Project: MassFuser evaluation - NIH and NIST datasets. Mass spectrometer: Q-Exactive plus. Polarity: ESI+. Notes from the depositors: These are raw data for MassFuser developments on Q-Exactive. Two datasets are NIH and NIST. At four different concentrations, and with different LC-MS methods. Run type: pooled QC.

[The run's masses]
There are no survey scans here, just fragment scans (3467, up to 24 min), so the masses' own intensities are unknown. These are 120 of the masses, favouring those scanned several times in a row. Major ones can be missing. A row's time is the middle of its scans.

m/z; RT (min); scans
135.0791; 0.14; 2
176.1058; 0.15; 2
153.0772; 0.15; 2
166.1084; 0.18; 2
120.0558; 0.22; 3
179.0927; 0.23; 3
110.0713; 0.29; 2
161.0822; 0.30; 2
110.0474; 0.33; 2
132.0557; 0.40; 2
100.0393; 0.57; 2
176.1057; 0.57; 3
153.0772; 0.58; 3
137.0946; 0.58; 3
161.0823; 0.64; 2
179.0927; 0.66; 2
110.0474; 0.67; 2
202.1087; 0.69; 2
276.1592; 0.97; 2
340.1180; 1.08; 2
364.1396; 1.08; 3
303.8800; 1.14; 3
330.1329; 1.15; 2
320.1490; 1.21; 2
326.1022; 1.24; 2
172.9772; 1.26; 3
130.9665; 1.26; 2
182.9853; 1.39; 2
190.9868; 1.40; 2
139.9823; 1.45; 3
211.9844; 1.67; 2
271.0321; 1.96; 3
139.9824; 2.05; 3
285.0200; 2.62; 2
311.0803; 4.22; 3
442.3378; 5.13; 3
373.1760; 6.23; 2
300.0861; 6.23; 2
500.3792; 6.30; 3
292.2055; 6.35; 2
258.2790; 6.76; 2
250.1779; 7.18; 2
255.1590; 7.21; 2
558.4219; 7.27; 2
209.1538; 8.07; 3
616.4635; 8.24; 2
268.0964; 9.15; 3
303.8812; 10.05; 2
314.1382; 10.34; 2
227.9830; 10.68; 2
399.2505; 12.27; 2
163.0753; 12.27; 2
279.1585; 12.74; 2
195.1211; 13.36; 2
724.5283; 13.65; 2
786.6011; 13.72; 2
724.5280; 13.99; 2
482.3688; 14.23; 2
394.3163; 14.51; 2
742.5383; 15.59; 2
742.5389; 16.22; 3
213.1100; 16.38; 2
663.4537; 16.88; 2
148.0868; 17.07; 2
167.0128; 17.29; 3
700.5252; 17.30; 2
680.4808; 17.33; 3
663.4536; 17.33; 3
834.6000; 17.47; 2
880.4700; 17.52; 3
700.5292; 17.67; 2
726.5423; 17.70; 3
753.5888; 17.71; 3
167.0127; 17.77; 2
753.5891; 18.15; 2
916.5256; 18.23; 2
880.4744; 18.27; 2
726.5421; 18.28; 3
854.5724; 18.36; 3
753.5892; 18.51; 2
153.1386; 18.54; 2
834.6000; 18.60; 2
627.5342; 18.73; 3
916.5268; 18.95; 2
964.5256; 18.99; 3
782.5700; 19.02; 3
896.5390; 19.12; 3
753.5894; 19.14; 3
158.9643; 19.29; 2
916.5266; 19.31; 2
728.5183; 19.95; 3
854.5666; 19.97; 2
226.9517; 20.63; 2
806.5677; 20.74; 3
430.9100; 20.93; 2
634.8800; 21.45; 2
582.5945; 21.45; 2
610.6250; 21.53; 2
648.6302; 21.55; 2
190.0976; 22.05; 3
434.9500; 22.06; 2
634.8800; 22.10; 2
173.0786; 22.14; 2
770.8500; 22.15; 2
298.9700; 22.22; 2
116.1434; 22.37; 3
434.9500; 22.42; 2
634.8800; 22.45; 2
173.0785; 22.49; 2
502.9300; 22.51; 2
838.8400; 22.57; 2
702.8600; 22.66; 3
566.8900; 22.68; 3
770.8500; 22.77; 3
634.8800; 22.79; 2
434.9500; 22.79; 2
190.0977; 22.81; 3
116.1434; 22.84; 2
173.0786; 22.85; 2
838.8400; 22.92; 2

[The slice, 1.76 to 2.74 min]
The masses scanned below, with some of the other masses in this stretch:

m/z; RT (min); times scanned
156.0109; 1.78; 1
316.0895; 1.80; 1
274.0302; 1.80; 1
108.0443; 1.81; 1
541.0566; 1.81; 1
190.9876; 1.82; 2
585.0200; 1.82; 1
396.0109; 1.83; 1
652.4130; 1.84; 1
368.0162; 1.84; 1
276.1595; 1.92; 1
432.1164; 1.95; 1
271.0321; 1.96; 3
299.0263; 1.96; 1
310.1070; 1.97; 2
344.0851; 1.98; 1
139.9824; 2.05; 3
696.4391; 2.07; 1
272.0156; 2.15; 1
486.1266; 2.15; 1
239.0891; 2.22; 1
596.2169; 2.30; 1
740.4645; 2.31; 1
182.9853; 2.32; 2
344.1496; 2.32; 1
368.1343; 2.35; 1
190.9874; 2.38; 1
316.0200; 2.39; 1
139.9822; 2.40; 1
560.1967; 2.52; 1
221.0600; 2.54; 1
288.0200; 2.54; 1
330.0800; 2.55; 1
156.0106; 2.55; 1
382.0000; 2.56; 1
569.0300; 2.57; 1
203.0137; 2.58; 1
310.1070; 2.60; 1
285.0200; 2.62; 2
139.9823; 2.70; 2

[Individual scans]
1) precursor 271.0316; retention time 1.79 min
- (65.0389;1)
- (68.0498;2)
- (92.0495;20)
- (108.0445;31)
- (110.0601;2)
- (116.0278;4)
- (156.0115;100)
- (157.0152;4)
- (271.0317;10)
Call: Putatively sulfamethizole (C9H10N4O2S2, [M+H]+): Cc1nnc(NS(=O)(=O)c2ccc(N)cc2)s1. Class: Benzenoids / Benzene and substituted derivatives.
Fragment ions:
m/z 92.0495 C6H6N+ from *c1ccc(N)cc1
m/z 108.0445 C6H6NO+ loss of C3H5N3OS2
m/z 110.0601 C6H8NO+ loss of C3H3N3OS2
m/z 116.0278 C3H6N3S+ loss of C6H5NO2S
m/z 156.0115 C6H6NO2S+ from *S(=O)(=O)c1ccc(N)cc1
m/z 271.0317 precursor

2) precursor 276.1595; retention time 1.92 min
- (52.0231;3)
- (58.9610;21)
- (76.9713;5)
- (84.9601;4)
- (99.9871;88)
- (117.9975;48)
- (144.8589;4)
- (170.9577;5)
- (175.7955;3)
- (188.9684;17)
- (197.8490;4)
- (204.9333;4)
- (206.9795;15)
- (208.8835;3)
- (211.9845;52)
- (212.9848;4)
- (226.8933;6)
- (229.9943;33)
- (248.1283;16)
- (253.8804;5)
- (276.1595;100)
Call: Ion formula probably C16H22NO3+. This spectrum alone may not be enough to confirm it. Much of the strong signal is not assigned to this ion.

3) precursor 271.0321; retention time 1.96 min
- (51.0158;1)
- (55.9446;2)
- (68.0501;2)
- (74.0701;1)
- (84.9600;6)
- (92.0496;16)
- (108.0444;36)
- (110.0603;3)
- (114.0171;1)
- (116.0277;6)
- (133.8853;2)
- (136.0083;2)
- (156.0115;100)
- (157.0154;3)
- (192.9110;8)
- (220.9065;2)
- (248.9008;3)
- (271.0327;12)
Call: Level 2: sulfamethizole | C9H10N4O2S2 | [M+H]+ | Cc1nnc(NS(=O)(=O)c2ccc(N)cc2)s1. (Benzene and substituted derivatives).
Fragment ions:
m/z 92.0496 C6H6N+ from *c1ccc(N)cc1
m/z 108.0444 C6H6NO+ loss of C3H5N3OS2
m/z 110.0603 C6H8NO+ loss of C3H3N3OS2
m/z 116.0277 C3H6N3S+ loss of C6H5NO2S
m/z 156.0115 C6H6NO2S+ from *S(=O)(=O)c1ccc(N)cc1
m/z 271.0327 precursor

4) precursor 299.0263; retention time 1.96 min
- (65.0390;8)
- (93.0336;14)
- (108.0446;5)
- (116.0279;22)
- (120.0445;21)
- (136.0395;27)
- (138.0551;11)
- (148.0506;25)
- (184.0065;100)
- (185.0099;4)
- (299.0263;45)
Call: Likely formula C10H10N4O3S2 ([M+H]+, ion C10H11N4O3S2+). Class: Benzene and substituted derivatives.
Fragment ions:
m/z 65.0390 C5H5+
m/z 93.0336 C6H5O+
m/z 108.0446 C6H6NO+ loss of C4H5N3O2S2
m/z 116.0279 C3H6N3S+ loss of C7H5NO3S
m/z 120.0445 C7H6NO+ loss of C3H5N3O2S2
m/z 136.0395 C7H6NO2+ loss of C3H5N3OS2
m/z 138.0551 C7H8NO2+ loss of C3H3N3OS2
m/z 148.0506 C7H6N3O+ loss of C3H5NO2S2
m/z 184.0065 C7H6NO3S+ loss of C3H5N3S
m/z 299.0263 precursor
Possible structures for C10H10N4O3S2 [M+H]+ (probability):
0.22 Cc1nnc(NS(=O)(=O)c2ccc(NC=O)cc2)s1 (in silico)
0.78 not listed

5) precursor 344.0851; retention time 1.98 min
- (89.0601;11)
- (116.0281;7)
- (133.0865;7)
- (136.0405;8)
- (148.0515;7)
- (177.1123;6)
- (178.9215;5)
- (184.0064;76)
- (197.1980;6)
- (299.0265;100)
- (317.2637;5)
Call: Losses from the precursor: C2H7N to 299.0265. No formula scored well. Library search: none.

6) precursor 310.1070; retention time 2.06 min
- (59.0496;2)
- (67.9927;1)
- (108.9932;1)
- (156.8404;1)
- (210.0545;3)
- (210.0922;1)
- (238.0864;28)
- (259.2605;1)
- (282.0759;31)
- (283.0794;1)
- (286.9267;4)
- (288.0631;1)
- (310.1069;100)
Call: Ion formula probably C18H16NO4+.
Fragment ions:
m/z 59.0496 C3H7O+
m/z 210.0545 C13H8NO2+ loss of C5H8O2
m/z 238.0864 C15H12NO2+ loss of C3H4O2
m/z 282.0759 C16H12NO4+ loss of C2H4
m/z 310.1069 precursor

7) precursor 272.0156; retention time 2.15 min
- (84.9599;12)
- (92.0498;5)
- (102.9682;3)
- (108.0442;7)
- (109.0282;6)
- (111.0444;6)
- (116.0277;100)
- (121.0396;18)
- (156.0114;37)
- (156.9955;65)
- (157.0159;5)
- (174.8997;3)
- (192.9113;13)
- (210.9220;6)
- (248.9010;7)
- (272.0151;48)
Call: Likely Cc1nnc(NS(=O)(=O)c2ccc(O)cc2)s1 (C9H9N3O3S2, [M+H]+). Class: Benzene and substituted derivatives.
Fragment ions:
m/z 92.0498 C6H6N+ loss of C3H4N2O3S2
m/z 108.0442 C6H6NO+ loss of C3H4N2O2S2
m/z 109.0282 C6H5O2+ loss of C3H5N3OS2
m/z 111.0444 C6H7O2+ loss of C3H3N3OS2
m/z 116.0277 C3H6N3S+ loss of C6H4O3S
m/z 121.0396 C6H5N2O+ loss of C3H5NO2S2
m/z 156.0114 C6H6NO2S+ loss of C3H4N2OS
m/z 156.9955 C6H5O3S+ from *S(=O)(=O)c1ccc(O)cc1
m/z 272.0151 precursor
Possible structures for C9H9N3O3S2 [M+H]+ (probability):
0.71 Cc1nnc(NS(=O)(=O)c2ccc(O)cc2)s1
0.10 Cc1nsc(NS(=O)(=O)c2ccc(O)cc2)n1
0.19 not listed

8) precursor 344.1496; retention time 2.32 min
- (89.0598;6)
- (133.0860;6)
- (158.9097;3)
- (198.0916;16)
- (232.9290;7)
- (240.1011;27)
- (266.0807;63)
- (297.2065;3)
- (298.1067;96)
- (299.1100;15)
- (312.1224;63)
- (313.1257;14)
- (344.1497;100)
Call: Likely formula C19H21NO5 ([M+H]+, ion C19H22NO5+).
Fragment ions:
m/z 198.0916 C13H12NO+ loss of C6H10O4
m/z 240.1011 C15H14NO2+ loss of C4H8O3
m/z 266.0807 C16H12NO3+
m/z 298.1067 C17H16NO4+ loss of C2H6O
m/z 312.1224 C18H18NO4+ loss of CH4O
m/z 344.1497 precursor

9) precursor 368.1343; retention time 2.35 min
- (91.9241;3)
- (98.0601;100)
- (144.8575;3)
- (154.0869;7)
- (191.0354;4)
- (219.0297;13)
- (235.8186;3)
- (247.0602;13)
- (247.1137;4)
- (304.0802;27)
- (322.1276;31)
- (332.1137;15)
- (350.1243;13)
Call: Ion formula probably C17H22NO8+.
Fragment ions:
m/z 98.0601 C5H8NO+
m/z 154.0869 C8H12NO2+
m/z 219.0297 C11H7O5+ loss of C6H15NO3
m/z 247.0602 C13H11O5+ loss of C4H11NO3
m/z 304.0802 C15H14NO6+
m/z 322.1276 C16H20NO6+ loss of CH2O2
m/z 332.1137 C17H18NO6+ loss of 2 H2O
m/z 350.1243 C17H20NO7+ loss of H2O

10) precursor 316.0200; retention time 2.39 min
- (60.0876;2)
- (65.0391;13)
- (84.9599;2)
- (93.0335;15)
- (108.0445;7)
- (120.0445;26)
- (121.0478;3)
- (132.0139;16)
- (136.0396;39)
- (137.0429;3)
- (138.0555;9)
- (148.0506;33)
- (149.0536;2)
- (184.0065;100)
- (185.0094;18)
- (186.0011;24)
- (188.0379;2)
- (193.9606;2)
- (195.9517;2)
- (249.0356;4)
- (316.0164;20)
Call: No formula scored well. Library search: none.

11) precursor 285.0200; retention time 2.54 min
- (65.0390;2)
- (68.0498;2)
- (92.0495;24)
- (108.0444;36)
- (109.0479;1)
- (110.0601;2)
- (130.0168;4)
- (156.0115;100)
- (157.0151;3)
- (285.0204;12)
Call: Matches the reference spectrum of Sulfachloropyridazine. Formula C10H9ClN4O2S, ion [M+H]+, structure Nc1ccc(S(=O)(=O)Nc2ccc(Cl)nn2)cc1. The isomer Sulfaclozine (Nc1ccc(S(=O)(=O)Nc2cncc(Cl)n2)cc1) fits about as well. Compound class: Benzenoids / Benzene and substituted derivatives.
Fragment ions:
m/z 65.0390 C5H5+
m/z 68.0498 C4H6N+
m/z 92.0495 C6H6N+ loss of C4H4ClN3O2S
m/z 108.0444 C6H6NO+ loss of C4H4ClN3OS
m/z 110.0601 C6H8NO+ loss of C4H2ClN3OS
m/z 130.0168 C4H5ClN3+ loss of C6H5NO2S
m/z 156.0115 C6H6NO2S+ loss of C4H4ClN3
m/z 285.0204 precursor

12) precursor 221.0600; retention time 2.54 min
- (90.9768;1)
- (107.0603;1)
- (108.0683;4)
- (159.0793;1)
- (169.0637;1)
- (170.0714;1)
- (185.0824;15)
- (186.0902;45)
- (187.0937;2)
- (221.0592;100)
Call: Likely formula C10H9ClN4 ([M+H]+, ion C10H10ClN4+).
Fragment ions:
m/z 185.0824 C10H9N4+ loss of HCl
m/z 186.0902 C10H10N4+•
m/z 221.0592 precursor
Possible structures for C10H9ClN4 [M+H]+ (probability):
0.29 4-N-(6-chloropyridazin-3-yl)benzene-1,4-diamine, Nc1ccc(Nc2ccc(Cl)nn2)cc1
0.04 4-N-(5-chloropyrimidin-2-yl)benzene-1,4-diamine, Nc1ccc(Nc2ncc(Cl)cn2)cc1
0.03 Nc1ccc(Nc2nccc(Cl)n2)cc1 (in silico)
0.64 not listed

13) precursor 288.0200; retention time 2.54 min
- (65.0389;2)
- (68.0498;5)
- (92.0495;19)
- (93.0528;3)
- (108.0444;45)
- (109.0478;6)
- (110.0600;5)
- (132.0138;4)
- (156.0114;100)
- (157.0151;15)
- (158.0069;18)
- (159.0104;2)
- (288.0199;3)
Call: Tentatively Cc1onc(NS(=O)(=O)c2ccc(N)cc2)c1Cl (C10H10ClN3O3S, [M+H]+).
Fragment ions:
m/z 68.0498 C4H6N+
m/z 92.0495 C6H6N+ loss of C4H5ClN2O3S
m/z 108.0444 C6H6NO+ loss of C4H5ClN2O2S
m/z 110.0600 C6H8NO+ loss of C4H3ClN2O2S
m/z 156.0114 C6H6NO2S+ loss of C4H5ClN2O
m/z 288.0199 precursor
Possible structures for C10H10ClN3O3S [M+H]+ (probability):
0.67 Cc1onc(NS(=O)(=O)c2ccc(N)cc2)c1Cl
0.33 not listed

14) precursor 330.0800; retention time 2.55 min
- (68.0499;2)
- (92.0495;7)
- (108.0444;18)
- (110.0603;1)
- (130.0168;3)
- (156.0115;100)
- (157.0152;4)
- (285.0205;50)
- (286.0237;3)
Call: Ranked ion formulas (unconfirmed): C17H16NO4S+ 0.66. Top candidate: [M+H]+ of C17H15NO4S. Assuming C17H16NO4S+: peaks explained: 285.0205 C15H9O4S+, 156.0115 C6H6NO2S+, 108.0444 C6H6NO+, 92.0495 C6H6N+. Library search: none.

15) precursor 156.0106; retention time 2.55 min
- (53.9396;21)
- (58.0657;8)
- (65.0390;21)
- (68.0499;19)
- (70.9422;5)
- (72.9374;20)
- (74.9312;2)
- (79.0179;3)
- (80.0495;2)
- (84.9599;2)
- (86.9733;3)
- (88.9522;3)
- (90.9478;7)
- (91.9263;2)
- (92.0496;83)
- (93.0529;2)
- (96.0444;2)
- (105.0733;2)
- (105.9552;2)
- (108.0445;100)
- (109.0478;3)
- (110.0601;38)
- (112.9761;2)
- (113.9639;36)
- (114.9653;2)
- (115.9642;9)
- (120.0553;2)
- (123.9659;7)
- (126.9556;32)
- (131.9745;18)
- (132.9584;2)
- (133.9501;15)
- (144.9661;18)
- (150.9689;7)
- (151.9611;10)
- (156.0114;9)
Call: Likely formula C6H5NO2S ([M+H]+, ion C6H6NO2S+).
Fragment ions:
m/z 65.0390 C5H5+ loss of CHNO2S
m/z 68.0499 C4H6N+ loss of C2O2S
m/z 92.0496 C6H6N+ loss of O2S
m/z 108.0445 C6H6NO+ loss of OS
m/z 113.9639 C3NO2S+ loss of C3H6
m/z 156.0114 precursor

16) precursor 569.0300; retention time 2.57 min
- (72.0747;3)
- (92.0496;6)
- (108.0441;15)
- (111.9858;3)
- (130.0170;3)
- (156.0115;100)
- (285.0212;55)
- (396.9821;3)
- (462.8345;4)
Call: Comes out with scan 11, and together they fit one molecule, C10H9ClN4O2S, as [M+H]+ there and [2M+H]+ here. So this ion is probably C20H19Cl2N8O4S2+.
Fragment ions:
m/z 92.0496 C6H6N+
m/z 108.0441 C6H6NO+

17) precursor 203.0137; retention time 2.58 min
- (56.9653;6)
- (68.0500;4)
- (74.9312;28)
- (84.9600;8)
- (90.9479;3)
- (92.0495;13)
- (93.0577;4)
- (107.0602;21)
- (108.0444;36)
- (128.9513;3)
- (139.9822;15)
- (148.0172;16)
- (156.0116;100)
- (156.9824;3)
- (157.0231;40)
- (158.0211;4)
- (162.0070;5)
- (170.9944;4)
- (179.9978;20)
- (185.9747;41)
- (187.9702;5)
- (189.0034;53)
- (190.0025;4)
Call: No formula scored well. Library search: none.

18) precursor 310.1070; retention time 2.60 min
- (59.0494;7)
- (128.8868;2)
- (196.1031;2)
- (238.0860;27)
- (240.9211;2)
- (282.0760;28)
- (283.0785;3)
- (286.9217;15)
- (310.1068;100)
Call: Composition C18H16NO4+; not identified further.
Fragment ions:
m/z 59.0494 C3H7O+
m/z 238.0860 C15H12NO2+ loss of C3H4O2
m/z 282.0760 C16H12NO4+ loss of C2H4
m/z 310.1068 precursor
Possible structures for C18H15NO4 [M+H]+ (probability):
0.08 ethyl 4-(1,3-dioxo-4H-isoquinolin-2-yl)benzoate, CCOC(=O)c1ccc(N2C(=O)Cc3ccccc3C2=O)cc1
0.03 ethyl 2-(4-hydroxyphenyl)-4-oxoquinoline-1-carboxylate, CCOC(=O)n1c(-c2ccc(O)cc2)cc(=O)c2ccccc21
0.03 ethyl N-(2-oxo-3-phenylchromen-7-yl)carbamate, CCOC(=O)Nc1ccc2cc(-c3ccccc3)c(=O)oc2c1
0.86 not listed

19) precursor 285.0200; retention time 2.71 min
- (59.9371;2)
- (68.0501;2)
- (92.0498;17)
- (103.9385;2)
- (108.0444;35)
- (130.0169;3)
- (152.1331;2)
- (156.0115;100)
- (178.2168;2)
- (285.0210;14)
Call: [M+H]+ of C10H9ClN4O2S: Sulfachloropyridazine, Nc1ccc(S(=O)(=O)Nc2ccc(Cl)nn2)cc1. Class: Benzene and substituted derivatives.
Fragment ions:
m/z 92.0498 C6H6N+ from *c1ccc(N)cc1
m/z 108.0444 C6H6NO+ loss of C4H4ClN3OS
m/z 156.0115 C6H6NO2S+ from *S(=O)(=O)c1ccc(N)cc1
m/z 285.0210 precursor
Possible structures for C10H9ClN4O2S [M+H]+ (probability):
0.91 Sulfachloropyridazine, Nc1ccc(S(=O)(=O)Nc2ccc(Cl)nn2)cc1
0.04 Sulfaclozine, Nc1ccc(S(=O)(=O)Nc2cncc(Cl)n2)cc1
0.05 not listed

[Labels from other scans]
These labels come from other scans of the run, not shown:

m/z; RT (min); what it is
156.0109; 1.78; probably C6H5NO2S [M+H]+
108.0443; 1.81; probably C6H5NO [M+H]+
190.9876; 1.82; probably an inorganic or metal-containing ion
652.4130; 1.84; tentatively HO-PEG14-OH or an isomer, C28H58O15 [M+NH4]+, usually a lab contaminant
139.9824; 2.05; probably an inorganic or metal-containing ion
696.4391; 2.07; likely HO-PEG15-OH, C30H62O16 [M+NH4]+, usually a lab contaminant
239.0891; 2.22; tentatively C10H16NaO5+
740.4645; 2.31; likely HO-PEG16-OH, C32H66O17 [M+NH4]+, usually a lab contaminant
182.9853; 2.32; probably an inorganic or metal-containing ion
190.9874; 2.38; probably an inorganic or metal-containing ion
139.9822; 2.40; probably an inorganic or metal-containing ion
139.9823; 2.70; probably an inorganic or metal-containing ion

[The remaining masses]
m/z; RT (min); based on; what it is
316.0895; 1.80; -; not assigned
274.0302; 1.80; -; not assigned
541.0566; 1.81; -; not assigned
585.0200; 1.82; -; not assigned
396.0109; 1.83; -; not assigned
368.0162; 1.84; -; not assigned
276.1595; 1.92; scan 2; tentatively C16H22NO3+ (the spectrum may be mixed)
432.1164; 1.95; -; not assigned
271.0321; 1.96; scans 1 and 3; putatively sulfamethizole, C9H10N4O2S2 [M+H]+, often an added standard
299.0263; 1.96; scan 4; probably C10H10N4O3S2 [M+H]+
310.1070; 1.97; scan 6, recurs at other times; tentatively C18H16NO4+ (perhaps background, or a peak's tail)
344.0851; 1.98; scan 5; not assigned
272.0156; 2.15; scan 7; likely Cc1nnc(NS(=O)(=O)c2ccc(O)cc2)s1, C9H9N3O3S2 [M+H]+
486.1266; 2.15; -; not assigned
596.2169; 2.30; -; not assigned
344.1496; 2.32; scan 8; probably C19H21NO5 [M+H]+
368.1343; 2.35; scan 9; tentatively C17H22NO8+
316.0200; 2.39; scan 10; not assigned
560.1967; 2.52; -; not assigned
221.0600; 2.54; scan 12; probably C10H9ClN4 [M+H]+
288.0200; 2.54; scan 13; tentatively Cc1onc(NS(=O)(=O)c2ccc(N)cc2)c1Cl, C10H10ClN3O3S [M+H]+, often an added standard
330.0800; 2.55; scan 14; not assigned
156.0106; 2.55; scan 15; probably C6H5NO2S [M+H]+
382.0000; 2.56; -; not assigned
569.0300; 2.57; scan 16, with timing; probably [2M+H]+ of the molecule that gives 285.0200 (putatively Sulfachloropyridazine or an isomer), often an added standard
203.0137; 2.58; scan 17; not assigned
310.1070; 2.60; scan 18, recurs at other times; C18H16NO4+ (perhaps background, or a peak's tail)
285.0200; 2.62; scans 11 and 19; putatively Sulfachloropyridazine or an isomer, C10H9ClN4O2S [M+H]+, often an added standard

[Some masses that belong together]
- At 2.62 min, 2 masses probably come from one molecule, putatively Sulfachloropyridazine or an isomer (C10H9ClN4O2S), often an added standard: 285.0200 [M+H]+ and 569.0300 [2M+H]+.